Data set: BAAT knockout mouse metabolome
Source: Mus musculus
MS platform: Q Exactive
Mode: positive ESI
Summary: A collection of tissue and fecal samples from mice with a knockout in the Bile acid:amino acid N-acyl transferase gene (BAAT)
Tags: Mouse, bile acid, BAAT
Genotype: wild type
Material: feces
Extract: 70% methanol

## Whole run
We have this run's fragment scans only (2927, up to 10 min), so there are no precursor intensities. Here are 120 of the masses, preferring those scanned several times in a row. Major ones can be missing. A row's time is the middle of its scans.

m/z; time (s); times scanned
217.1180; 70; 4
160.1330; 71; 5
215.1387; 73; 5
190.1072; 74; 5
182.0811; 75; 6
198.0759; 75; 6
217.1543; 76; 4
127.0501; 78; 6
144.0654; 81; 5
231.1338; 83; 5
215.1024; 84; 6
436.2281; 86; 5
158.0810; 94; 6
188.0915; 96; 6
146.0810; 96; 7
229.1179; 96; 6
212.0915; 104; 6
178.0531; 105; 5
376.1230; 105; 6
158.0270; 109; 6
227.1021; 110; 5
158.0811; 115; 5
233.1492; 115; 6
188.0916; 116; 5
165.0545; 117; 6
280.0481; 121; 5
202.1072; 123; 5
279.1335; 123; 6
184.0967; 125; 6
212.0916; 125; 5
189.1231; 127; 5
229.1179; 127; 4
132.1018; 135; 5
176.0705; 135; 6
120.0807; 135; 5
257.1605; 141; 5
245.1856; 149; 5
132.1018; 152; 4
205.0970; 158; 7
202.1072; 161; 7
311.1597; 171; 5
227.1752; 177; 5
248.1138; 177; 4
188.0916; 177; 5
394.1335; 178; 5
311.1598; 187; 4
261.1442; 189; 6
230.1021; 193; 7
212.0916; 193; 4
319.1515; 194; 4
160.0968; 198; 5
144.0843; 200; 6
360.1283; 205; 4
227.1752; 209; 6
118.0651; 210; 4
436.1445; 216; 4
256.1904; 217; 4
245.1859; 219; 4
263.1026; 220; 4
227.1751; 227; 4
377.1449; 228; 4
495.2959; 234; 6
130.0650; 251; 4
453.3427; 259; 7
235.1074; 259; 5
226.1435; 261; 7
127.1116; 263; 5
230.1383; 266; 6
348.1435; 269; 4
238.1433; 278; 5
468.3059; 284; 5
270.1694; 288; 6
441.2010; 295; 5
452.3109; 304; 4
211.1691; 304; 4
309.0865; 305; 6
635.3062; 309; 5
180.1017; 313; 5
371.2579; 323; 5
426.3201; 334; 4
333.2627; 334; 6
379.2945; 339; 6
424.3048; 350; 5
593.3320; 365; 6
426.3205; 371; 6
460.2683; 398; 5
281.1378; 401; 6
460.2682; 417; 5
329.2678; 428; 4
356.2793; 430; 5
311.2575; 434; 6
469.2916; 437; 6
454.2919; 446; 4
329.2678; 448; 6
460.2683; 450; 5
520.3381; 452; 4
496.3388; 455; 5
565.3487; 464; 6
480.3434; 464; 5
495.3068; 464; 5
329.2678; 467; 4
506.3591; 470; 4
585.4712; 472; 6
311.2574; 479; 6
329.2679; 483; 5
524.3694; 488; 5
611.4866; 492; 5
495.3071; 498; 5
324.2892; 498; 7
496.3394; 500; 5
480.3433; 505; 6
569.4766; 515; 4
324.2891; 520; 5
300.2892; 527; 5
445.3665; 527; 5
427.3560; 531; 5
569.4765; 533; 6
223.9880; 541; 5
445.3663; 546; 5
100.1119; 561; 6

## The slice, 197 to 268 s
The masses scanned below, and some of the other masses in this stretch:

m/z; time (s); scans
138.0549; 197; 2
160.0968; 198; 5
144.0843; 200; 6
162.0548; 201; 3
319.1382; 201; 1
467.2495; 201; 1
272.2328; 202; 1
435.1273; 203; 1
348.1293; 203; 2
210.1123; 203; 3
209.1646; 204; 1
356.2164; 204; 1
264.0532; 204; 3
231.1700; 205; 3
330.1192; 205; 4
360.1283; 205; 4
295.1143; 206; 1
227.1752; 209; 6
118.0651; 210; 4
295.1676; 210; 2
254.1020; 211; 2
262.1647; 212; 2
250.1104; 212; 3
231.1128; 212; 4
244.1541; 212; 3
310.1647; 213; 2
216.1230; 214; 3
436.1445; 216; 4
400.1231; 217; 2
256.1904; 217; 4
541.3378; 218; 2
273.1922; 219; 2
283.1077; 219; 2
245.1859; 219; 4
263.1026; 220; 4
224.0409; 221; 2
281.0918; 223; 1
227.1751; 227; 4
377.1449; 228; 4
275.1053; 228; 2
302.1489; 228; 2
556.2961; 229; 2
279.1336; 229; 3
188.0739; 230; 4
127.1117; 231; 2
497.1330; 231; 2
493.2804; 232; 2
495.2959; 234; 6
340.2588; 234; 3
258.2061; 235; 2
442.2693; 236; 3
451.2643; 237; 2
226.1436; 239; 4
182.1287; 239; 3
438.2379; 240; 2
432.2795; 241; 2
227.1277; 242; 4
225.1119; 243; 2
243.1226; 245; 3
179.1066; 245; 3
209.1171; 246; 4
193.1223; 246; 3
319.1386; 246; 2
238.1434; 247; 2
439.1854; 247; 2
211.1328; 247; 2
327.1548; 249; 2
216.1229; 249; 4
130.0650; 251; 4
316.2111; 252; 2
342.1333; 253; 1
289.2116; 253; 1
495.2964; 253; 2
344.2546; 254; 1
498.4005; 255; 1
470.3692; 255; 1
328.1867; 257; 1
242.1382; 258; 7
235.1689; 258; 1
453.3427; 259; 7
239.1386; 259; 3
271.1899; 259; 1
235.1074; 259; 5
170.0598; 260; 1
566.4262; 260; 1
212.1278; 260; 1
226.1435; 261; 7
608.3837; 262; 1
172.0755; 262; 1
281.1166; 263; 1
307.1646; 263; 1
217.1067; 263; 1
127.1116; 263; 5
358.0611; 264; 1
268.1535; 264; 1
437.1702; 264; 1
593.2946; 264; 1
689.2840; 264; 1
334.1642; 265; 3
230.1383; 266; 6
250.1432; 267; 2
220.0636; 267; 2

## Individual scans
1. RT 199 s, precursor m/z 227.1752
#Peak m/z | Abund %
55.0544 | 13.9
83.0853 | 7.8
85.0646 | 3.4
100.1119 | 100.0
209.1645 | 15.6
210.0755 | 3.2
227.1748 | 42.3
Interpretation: Neutral losses: H2O to 209.1645. Tentative composition C12H23N2O2+. Confidence 0.86.

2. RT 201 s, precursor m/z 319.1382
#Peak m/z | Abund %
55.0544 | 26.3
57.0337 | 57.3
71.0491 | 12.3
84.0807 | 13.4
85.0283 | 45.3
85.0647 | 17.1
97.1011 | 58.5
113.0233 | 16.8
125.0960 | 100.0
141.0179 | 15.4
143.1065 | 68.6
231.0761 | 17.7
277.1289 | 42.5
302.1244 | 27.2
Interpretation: Neutral losses: C2H2O to 277.1289, C6H8O6 to 143.1065. Small ions: 143.1065 C8H15O2+, 125.0960 C8H13O+, 97.1011 C7H13+, 85.0283 C4H5O2+, 57.0337 C3H5O+. Formula: undetermined. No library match.

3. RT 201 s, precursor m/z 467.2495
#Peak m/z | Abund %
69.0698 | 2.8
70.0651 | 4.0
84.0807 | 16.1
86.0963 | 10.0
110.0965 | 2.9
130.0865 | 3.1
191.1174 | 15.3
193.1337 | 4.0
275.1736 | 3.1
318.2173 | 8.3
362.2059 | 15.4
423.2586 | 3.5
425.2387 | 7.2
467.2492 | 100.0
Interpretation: Neutral losses: C2H2O to 425.2387. Assigned ions: 362.2059 C19H28N3O4+, 191.1174 C11H15N2O+, 86.0963 C5H12N+, 84.0807 C5H10N+. Tentative composition C22H35N4O7+. Confidence 0.66. Likely class: Carboxylic acids and derivatives.
Candidates for C22H34N4O7 [M+H]+, with the chance of each:
CC(=O)NC(CCCCN=c1ccn(CCCCC(NC(C)=O)C(=O)O)c(C)c1O)C(=O)O: 0.11
something else: 0.89

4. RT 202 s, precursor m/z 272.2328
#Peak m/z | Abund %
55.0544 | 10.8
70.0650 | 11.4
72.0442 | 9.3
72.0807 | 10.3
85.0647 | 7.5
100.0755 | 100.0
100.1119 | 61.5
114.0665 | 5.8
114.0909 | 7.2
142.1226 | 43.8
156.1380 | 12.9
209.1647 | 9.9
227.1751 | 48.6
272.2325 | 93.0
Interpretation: Neutral losses: C2H7N to 227.1751. C14H30N3O2+; most likely C14H29N3O2 as [M+H]+. No structure assigned. A better scan would help confirm this. Confidence 0.76.
Candidates for C14H29N3O2 [M+H]+, with the chance of each:
CCCCC(=O)NCCCCNCCCNC(C)=O (in silico): 0.13
CCCCC(=O)NCCCNCCCCNC(C)=O (in silico): 0.04
something else: 0.83

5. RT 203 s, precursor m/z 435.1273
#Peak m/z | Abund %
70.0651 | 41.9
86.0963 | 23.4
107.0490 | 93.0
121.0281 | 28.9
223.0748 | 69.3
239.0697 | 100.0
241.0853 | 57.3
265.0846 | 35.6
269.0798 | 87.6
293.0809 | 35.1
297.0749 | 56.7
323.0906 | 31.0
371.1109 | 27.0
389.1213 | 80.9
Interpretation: Neutral losses: CH2O2 to 389.1213, CH2O2 + H2O to 371.1109. Small ions: 107.0490 C7H7O+, 86.0963 C5H12N+, 70.0651 C4H8N+. Ranked ion formulas (unconfirmed): C13H27N2O12S+, score 0.10. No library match.

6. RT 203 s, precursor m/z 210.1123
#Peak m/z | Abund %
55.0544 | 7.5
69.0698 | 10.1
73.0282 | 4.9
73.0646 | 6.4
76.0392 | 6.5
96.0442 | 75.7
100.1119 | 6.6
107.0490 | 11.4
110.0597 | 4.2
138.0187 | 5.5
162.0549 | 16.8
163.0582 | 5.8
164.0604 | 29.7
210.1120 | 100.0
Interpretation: Tentative composition C11H16NO3+. Confidence 0.76.
Candidates for C11H15NO3 [M+H]+, with the chance of each:
2-(3-hydroxypyridin-1-ium-1-yl)-4-methylpentanoate, CC(C)CC(C(=O)[O-])[n+]1cccc(O)c1: 0.14
something else: 0.86

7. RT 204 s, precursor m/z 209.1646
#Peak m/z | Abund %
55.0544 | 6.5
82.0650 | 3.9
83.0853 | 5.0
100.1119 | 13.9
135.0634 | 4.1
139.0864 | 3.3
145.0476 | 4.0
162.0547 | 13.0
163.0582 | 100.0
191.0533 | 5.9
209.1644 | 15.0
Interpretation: The ion is C12H21N2O+. A better scan would help confirm this. Much of the strong signal is not assigned to this ion.

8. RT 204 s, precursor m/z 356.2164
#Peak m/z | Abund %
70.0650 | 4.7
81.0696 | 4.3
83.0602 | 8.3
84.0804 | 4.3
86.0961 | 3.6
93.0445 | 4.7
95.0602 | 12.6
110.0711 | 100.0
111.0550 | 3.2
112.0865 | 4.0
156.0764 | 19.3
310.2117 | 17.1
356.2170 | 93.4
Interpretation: Neutral losses: CH2O2 to 310.2117. Fragments: 310.2117 C16H28N3O3+, 156.0764 C6H10N3O2+, 110.0711 C5H8N3+, 95.0602 C5H7N2+. C17H30N3O5+; most likely C17H29N3O5 as [M+H]+. No structure assigned. Confidence 0.87.

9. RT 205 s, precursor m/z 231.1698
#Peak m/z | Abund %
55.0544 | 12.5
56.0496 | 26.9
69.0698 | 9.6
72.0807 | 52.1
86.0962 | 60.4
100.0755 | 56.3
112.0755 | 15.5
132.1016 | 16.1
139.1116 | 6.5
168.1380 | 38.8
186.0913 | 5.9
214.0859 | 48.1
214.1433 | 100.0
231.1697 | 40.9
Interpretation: Neutral losses: NH3 to 214.1433. Tentatively 2-(5-aminopentanoylamino)-4-methylpentanoic acid, CC(C)CC(NC(=O)CCCCN)C(=O)O or a related isomer (C11H22N2O3, [M+H]+). Confidence 0.54. Likely class: Carboxylic acids and derivatives.

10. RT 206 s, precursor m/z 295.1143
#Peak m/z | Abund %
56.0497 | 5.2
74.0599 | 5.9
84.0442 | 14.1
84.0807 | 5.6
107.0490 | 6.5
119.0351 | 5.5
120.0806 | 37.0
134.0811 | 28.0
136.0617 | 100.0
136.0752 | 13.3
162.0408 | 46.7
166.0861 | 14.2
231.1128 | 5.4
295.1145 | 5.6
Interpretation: Assigned product ions: 162.0408 C6H4N5O+, 136.0617 C5H6N5+, 120.0806 C8H10N+. Tentative composition C11H15N6O4+. Confidence 0.65.

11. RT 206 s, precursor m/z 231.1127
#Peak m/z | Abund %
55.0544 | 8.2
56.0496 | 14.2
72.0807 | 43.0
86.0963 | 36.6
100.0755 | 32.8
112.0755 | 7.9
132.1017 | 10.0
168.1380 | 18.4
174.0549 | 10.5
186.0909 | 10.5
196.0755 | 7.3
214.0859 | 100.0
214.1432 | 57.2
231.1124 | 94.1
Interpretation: Neutral losses: NH3 to 214.0859, CH3NO to 186.0909. Fragment formulas: 214.0859 C13H12NO2+, 186.0909 C12H12NO+, 174.0549 C10H8NO2+, 100.0755 C5H10NO+, 72.0807 C4H10N+, 56.0496 C3H6N+. C13H15N2O2+; most likely C13H14N2O2 as [M+H]+. No structure assigned. Confidence 0.82.
Candidates for C13H14N2O2 [M+H]+, with the chance of each:
2-(3-aminopropylamino)naphthalene-1,4-dione, NCCCNC1=CC(=O)c2ccccc2C1=O: 0.12
O=c1[nH]c2ccccc2c(O)c1C1CCCN1 (in silico): 0.03
NCCCNC1=CC(=O)C(=O)c2ccccc21 (in silico): 0.03
something else: 0.82

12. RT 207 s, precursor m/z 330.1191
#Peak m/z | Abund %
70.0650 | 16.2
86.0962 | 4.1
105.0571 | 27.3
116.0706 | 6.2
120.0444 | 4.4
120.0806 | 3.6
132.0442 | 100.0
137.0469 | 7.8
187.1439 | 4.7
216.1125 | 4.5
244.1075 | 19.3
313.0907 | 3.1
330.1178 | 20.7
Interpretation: C15H16N5O4+; most likely C15H15N5O4 as [M+H]+. No structure assigned. Confidence 0.77.

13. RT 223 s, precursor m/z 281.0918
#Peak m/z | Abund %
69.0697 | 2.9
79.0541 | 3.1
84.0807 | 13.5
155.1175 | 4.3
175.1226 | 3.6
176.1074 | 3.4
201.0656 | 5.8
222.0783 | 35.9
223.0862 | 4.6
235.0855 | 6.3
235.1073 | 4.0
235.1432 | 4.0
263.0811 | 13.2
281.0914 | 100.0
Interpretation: C16H13N2O3+; most likely C16H12N2O3 as [M+H]+. No structure assigned. Confidence 0.77.

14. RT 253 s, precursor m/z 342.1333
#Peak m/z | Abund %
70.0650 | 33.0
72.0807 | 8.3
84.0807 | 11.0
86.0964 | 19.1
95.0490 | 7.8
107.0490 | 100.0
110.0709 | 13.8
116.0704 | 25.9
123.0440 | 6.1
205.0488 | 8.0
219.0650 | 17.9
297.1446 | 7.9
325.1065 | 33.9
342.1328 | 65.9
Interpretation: Neutral losses: NH3 to 325.1065. Peaks explained: 325.1065 C19H17O5+, 219.0650 C12H11O4+, 116.0704 C5H10NO2+, 107.0490 C7H7O+, 86.0964 C5H12N+, 70.0650 C4H8N+. Tentative composition C19H20NO5+. Confidence 0.59.
Candidates for C19H19NO5 [M+H]+, with the chance of each:
O=C1CC(c2ccc(O)cc2)Oc2cc(O)c(C3CCCN3)c(O)c21: 0.20
NCCc1cc(O)c(O)c2c(=O)cc(CCc3ccc(O)cc3)oc12 (in silico): 0.03
something else: 0.77

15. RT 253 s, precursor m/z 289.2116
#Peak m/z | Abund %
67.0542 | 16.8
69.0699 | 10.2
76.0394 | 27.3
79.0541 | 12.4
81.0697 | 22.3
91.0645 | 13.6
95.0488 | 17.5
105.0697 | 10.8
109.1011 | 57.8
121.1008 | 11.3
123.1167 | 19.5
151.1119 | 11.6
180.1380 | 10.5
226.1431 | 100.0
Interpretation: Tentative composition C14H29N2O4+. The call may need more than this one scan. Confidence 0.67.

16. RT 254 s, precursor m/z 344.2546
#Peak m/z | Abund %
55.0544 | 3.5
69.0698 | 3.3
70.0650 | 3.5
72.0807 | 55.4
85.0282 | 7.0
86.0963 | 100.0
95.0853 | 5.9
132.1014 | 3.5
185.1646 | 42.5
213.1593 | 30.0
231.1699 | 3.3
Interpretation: Fragments: 213.1593 C11H21N2O2+, 185.1646 C10H21N2O+, 95.0853 C7H11+, 86.0963 C5H12N+, 85.0282 C4H5O2+, 72.0807 C4H10N+. C17H34N3O4+; most likely C17H33N3O4 as [M+H]+. No structure assigned. Confidence 0.98. Likely class: Polypeptides.
Candidates for C17H33N3O4 [M+H]+, with the chance of each:
Val-Ile-Ile, CCC(C)C(NC(=O)C(NC(=O)C(N)C(C)C)C(C)CC)C(=O)O: 0.06
Val-Ile-Leu, CCC(C)C(NC(=O)C(N)C(C)C)C(=O)NC(CC(C)C)C(=O)O: 0.04
Val-Leu-Ile, CCC(C)C(NC(=O)C(CC(C)C)NC(=O)C(N)C(C)C)C(=O)O: 0.03
something else: 0.87

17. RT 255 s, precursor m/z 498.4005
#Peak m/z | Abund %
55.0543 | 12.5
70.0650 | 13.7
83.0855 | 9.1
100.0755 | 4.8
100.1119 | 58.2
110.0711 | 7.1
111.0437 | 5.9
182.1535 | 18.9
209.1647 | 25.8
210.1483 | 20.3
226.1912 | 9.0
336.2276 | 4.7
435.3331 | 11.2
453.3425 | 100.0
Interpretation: Neutral losses: C2H7N to 453.3425. Small ions: 110.0711 C5H8N3+, 100.1119 C6H14N+, 83.0855 C6H11+, 70.0650 C4H8N+, 55.0543 C4H7+. Ranked ion formulas (unconfirmed): C26H52N5O4+, score 0.35. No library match.

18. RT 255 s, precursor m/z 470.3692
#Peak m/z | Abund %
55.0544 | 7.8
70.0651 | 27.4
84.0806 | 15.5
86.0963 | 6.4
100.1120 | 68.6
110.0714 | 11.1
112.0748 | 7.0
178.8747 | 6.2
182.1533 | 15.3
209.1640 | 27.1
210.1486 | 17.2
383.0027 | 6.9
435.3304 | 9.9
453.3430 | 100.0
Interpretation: Neutral losses: NH3 to 453.3430. Tentatively O=C1CCCCC(=O)NCCCCCCNC(=O)CCCCC(=O)NCCCCCCN1 (C24H44N4O4, [M+NH4]+). Confidence 0.56. Likely class: Lactams.
Candidates for C24H44N4O4 [M+NH4]+, with the chance of each:
O=C1CCCCC(=O)NCCCCCCNC(=O)CCCCC(=O)NCCCCCCN1: 0.56
something else: 0.44

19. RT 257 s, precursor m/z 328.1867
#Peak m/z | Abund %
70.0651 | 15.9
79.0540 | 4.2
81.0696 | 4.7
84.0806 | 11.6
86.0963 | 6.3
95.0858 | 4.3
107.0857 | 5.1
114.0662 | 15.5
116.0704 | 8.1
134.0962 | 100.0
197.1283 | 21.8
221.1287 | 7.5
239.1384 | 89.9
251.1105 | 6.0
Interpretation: Small ions: 134.0962 C9H12N+, 116.0704 C5H10NO2+, 114.0662 C4H8N3O+, 84.0806 C5H10N+, 70.0651 C4H8N+. Ranked ion formulas (unconfirmed): C15H26N3O5+, score 0.10. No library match.

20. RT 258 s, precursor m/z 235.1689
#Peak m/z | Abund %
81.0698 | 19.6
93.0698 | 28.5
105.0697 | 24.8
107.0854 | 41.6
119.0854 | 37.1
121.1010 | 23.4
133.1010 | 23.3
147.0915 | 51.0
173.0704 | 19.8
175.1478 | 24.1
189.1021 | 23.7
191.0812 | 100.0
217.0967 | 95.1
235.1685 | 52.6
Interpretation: Neutral losses: C2H4O2 to 175.1478. Tentative composition C15H23O2+.

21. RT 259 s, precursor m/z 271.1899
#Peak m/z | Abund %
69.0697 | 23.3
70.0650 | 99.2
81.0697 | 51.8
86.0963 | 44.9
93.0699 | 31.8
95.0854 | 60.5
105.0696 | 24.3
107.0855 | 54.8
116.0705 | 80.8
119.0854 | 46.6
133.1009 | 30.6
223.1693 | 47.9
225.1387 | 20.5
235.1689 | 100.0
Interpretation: Neutral losses: 2 H2O to 235.1689. Small ions: 107.0855 C8H11+, 95.0854 C7H11+, 86.0963 C5H12N+, 81.0697 C6H9+, 70.0650 C4H8N+. Formula: undetermined. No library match.

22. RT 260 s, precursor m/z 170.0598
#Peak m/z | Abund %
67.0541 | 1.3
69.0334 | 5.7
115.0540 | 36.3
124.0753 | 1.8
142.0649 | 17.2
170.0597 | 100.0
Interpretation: Fragment formulas: 142.0649 C10H8N+, 115.0540 C9H7+. The ion is C11H8NO+. Confidence 1.00.
Candidates, with the chance of each:
2H-indeno[1,2-c]pyrrol-4-one, O=C1c2ccccc2-c2c[nH]cc21 as [M+H]+: 0.06
Indoleacrylic acid, O=C(O)C=Cc1c[nH]c2ccccc12 as [M+H-H2O]+: 0.05
something else: 0.89

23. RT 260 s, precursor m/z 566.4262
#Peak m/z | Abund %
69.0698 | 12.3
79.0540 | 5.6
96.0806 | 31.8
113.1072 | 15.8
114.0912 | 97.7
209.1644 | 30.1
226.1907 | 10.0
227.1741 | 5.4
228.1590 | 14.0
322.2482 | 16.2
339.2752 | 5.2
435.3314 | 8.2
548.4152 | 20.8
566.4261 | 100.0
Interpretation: Neutral losses: H2O to 548.4152. Assigned product ions: 548.4152 C30H54N5O4+, 322.2482 C18H32N3O2+, 209.1644 C12H21N2O+, 114.0912 C6H12NO+, 113.1072 C6H13N2+, 96.0806 C6H10N+. Tentatively O=C1CCCCCNC(=O)CCCCCNC(=O)CCCCCNC(=O)CCCCCNC(=O)CCCCCN1 (C30H55N5O5, [M+H]+). Confidence 0.57.
Candidates for C30H55N5O5 [M+H]+, with the chance of each:
O=C1CCCCCNC(=O)CCCCCNC(=O)CCCCCNC(=O)CCCCCNC(=O)CCCCCN1: 0.57
something else: 0.43

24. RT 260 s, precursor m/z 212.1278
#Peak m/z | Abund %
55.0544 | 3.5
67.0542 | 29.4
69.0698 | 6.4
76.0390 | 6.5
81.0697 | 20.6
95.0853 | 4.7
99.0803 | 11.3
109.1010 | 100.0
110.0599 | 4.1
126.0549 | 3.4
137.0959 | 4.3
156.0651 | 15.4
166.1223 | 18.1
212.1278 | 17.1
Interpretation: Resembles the [M+H]+ spectrum of FA 9:2 (m/z 155.1067); the precursor differs by +C2H3NO. Ion C11H18NO3+, neutral C11H17NO3. Probably a glycine residue added; the site is not known. Treat the relationship as a lead only.

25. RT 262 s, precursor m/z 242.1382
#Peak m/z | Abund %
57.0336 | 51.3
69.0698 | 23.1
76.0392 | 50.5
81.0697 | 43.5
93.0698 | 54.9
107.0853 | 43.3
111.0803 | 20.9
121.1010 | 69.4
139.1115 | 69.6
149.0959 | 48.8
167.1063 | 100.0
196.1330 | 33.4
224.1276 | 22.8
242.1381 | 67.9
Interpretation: The ion is C12H20NO4+. Confidence 0.99.

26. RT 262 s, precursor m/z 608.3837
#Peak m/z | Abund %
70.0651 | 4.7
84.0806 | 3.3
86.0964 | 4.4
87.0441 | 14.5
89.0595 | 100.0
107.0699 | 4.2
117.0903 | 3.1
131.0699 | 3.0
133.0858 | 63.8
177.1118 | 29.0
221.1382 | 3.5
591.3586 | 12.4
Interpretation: Level 3: C26H54O14 | [M+NH4]+ | HO-PEG13-OH or isomer | OCCOCCOCCOCCOCCOCCOCCOCCOCCOCCOCCOCCOCCO

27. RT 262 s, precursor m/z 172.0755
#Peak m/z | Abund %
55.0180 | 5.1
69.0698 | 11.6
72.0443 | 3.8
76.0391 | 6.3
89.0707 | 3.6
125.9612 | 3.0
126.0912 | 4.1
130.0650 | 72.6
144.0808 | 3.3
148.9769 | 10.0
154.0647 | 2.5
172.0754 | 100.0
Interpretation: The ion is C11H10NO+. Confidence 1.00. Likely class: Indoles and derivatives.

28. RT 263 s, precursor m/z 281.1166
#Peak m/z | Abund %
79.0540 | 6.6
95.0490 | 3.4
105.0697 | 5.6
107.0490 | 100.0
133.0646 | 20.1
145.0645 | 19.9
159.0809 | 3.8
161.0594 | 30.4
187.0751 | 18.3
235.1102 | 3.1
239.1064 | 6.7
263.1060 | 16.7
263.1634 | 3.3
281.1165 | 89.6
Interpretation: The ion is C18H17O3+. Confidence 1.00.

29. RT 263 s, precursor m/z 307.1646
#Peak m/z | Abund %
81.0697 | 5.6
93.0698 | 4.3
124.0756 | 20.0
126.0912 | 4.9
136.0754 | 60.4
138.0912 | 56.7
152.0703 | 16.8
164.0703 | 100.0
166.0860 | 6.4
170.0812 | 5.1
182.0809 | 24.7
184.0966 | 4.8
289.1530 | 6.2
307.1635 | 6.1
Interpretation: Peaks explained: 164.0703 C9H10NO2+, 138.0912 C8H12NO+, 136.0754 C8H10NO+. Tentative composition C16H23N2O4+. Confidence 0.72.

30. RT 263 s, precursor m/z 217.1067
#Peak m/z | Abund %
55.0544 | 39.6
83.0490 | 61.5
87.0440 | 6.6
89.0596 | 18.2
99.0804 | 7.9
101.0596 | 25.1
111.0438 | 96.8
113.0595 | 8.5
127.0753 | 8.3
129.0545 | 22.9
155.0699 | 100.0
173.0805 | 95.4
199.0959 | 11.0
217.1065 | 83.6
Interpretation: The ion is C10H17O5+. Confidence 0.90.

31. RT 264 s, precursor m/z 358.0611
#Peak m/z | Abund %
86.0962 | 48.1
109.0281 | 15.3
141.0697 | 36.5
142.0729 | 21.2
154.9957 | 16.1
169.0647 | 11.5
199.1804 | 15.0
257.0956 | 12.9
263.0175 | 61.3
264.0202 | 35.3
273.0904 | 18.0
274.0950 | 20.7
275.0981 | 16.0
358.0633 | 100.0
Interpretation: Likely metal adduct ion. Confidence 0.66.

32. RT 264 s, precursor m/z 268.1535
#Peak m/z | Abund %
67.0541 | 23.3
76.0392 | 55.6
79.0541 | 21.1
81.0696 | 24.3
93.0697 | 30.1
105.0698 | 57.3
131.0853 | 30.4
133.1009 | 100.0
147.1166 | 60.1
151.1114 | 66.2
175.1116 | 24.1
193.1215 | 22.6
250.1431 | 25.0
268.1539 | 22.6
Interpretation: Peaks explained: 151.1114 C10H15O+, 133.1009 C10H13+. C14H22NO4+; most likely C14H21NO4 as [M+H]+. No structure assigned. Confidence 0.90. Likely class: Carboxylic acids and derivatives.
Candidates for C14H21NO4 [M+H]+, with the chance of each:
CCC=CCC1C(=O)CCC1CC(=O)NCC(=O)O (in silico): 0.20
something else: 0.80

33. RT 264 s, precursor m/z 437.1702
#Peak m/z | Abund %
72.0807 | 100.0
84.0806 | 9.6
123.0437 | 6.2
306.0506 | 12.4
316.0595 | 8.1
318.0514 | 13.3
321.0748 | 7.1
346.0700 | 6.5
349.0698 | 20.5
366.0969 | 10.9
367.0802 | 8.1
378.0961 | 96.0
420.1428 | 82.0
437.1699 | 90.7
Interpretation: Tentative composition C24H25N2O6+. Confidence 0.88.

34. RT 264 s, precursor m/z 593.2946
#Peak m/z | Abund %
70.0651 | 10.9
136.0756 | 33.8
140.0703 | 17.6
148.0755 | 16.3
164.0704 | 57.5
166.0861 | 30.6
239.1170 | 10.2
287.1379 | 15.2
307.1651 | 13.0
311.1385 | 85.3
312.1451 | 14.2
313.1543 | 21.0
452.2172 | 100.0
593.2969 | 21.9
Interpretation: C32H41N4O7+; most likely C32H40N4O7 as [M+H]+. No structure assigned. Confidence 0.85. Likely class: Tetrapyrroles and derivatives.

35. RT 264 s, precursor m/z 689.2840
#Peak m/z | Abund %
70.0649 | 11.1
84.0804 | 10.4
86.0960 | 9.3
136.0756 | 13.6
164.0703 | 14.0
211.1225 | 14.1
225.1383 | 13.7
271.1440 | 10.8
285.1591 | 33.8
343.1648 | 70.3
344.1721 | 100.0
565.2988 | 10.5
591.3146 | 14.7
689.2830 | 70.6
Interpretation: Small ions: 136.0756 C8H10NO+, 86.0960 C5H12N+, 84.0804 C5H10N+, 70.0649 C4H8N+. Ranked ion formulas (unconfirmed): C41H41N2O8+, score 0.12. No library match.

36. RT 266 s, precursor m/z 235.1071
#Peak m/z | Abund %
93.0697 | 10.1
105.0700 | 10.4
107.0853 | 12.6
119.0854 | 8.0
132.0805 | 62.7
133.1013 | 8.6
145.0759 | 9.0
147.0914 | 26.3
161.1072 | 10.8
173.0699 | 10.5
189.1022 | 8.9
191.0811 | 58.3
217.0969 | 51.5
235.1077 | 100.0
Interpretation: The ion is C12H15N2O3+. Confidence 0.99.

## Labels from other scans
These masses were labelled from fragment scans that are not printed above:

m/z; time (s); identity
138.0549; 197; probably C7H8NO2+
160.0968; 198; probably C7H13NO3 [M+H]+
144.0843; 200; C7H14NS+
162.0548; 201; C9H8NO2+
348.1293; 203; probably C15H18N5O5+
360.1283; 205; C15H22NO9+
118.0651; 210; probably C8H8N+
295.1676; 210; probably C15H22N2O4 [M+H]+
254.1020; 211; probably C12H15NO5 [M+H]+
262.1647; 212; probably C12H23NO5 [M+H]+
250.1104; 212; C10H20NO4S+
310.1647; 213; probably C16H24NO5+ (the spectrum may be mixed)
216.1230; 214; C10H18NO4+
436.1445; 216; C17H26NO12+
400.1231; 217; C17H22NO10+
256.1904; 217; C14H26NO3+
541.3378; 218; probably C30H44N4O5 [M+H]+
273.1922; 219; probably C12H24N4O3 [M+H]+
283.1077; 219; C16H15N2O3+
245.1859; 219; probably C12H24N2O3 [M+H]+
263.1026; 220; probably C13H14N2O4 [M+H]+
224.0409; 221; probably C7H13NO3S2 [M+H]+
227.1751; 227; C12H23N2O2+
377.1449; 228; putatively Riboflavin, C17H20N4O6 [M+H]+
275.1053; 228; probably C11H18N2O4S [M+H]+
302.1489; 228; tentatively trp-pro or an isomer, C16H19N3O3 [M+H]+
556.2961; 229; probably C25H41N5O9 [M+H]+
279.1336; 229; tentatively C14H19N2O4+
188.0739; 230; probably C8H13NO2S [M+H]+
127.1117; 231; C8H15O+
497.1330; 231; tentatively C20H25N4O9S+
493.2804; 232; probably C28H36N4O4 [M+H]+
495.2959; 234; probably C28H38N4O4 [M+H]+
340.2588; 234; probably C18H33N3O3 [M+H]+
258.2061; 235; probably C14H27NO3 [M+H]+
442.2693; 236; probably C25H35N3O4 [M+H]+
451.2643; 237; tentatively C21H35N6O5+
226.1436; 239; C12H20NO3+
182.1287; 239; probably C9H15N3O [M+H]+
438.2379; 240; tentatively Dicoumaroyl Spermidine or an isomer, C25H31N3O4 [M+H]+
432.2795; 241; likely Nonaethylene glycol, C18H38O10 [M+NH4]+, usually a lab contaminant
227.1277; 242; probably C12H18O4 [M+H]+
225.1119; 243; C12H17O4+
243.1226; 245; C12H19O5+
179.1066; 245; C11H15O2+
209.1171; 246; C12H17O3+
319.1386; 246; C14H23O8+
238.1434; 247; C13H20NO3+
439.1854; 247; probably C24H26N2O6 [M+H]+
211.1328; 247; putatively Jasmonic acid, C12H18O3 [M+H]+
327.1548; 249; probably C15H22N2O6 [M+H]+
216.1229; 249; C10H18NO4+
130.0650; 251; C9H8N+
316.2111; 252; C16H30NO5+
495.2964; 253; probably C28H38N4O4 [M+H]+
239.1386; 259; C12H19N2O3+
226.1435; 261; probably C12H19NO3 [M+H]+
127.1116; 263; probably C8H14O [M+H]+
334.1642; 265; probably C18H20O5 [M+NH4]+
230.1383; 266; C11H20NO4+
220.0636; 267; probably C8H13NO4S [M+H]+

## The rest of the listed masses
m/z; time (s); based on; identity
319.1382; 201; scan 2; no label
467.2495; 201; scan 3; tentatively C22H35N4O7+
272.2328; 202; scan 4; probably C14H29N3O2 [M+H]+
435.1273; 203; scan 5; no label
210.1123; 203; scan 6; tentatively C11H16NO3+
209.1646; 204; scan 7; probably C12H21N2O+ (the spectrum may be mixed)
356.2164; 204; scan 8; probably C17H29N3O5 [M+H]+
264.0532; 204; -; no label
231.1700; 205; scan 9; tentatively 2-(5-aminopentanoylamino)-4-methylpentanoic acid or an isomer, C11H22N2O3 [M+H]+
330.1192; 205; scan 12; probably C15H15N5O4 [M+H]+
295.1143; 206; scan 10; tentatively C11H15N6O4+
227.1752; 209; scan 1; tentatively C12H23N2O2+
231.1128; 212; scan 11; probably C13H14N2O2 [M+H]+
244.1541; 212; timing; probably [M+H-H2O]+ of the molecule that gives 262.1647 (C12H23NO5)
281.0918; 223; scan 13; probably C16H12N2O3 [M+H]+
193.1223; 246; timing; probably [M+H-H2O]+ of the molecule that gives 211.1328 (putatively Jasmonic acid)
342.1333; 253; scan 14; tentatively C19H20NO5+
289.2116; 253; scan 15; tentatively C14H29N2O4+
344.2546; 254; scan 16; probably C17H33N3O4 [M+H]+
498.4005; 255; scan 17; no label
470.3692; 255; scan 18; tentatively O=C1CCCCC(=O)NCCCCCCNC(=O)CCCCC(=O)NCCCCCCN1, C24H44N4O4 [M+NH4]+, usually a lab contaminant
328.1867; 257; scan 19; no label
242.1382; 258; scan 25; C12H20NO4+
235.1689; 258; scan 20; tentatively C15H23O2+
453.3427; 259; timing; probably [M+H]+ of the molecule that gives 470.3692 (tentatively O=C1CCCCC(=O)NCCCCCCNC(=O)CCCCC(=O)NCCCCCCN1), usually a lab contaminant
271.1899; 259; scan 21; no label
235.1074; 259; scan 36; C12H15N2O3+
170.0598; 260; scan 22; C11H8NO+
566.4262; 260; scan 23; tentatively O=C1CCCCCNC(=O)CCCCCNC(=O)CCCCCNC(=O)CCCCCNC(=O)CCCCCN1, C30H55N5O5 [M+H]+, usually a lab contaminant
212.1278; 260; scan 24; probably C11H17NO3 [M+H]+
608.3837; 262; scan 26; tentatively HO-PEG13-OH or an isomer, C26H54O14 [M+NH4]+, usually a lab contaminant
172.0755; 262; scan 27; C11H10NO+
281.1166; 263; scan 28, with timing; probably [M+H-2H2O]+ of the molecule that gives 334.1642 (C18H20O5)
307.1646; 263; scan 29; tentatively C16H23N2O4+
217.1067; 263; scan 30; C10H17O5+
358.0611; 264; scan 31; probably a metal adduct ion
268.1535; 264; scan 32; probably C14H21NO4 [M+H]+
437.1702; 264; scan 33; tentatively C24H25N2O6+
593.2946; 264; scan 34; probably C32H40N4O7 [M+H]+
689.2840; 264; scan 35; no label
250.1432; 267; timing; probably [M+H-H2O]+ of the molecule that gives 268.1535 (C14H21NO4)

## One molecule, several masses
- At 212 s, 2 masses probably come from one molecule, C12H23NO5: 262.1647 [M+H]+ and 244.1541 [M+H-H2O]+.
- At 247 s, 2 masses probably come from one molecule, putatively Jasmonic acid (C12H18O3): 211.1328 [M+H]+ and 193.1223 [M+H-H2O]+.
- At 255 s, 2 masses probably come from one molecule, tentatively O=C1CCCCC(=O)NCCCCCCNC(=O)CCCCC(=O)NCCCCCCN1 (C24H44N4O4), usually a lab contaminant: 470.3692 [M+NH4]+ and 453.3427 [M+H]+.
- At 264 s, 2 masses probably come from one molecule, C14H21NO4: 268.1535 [M+H]+ and 250.1432 [M+H-H2O]+.
- At 265 s, 2 masses probably come from one molecule, C18H20O5: 334.1642 [M+NH4]+ and 281.1166 [M+H-2H2O]+.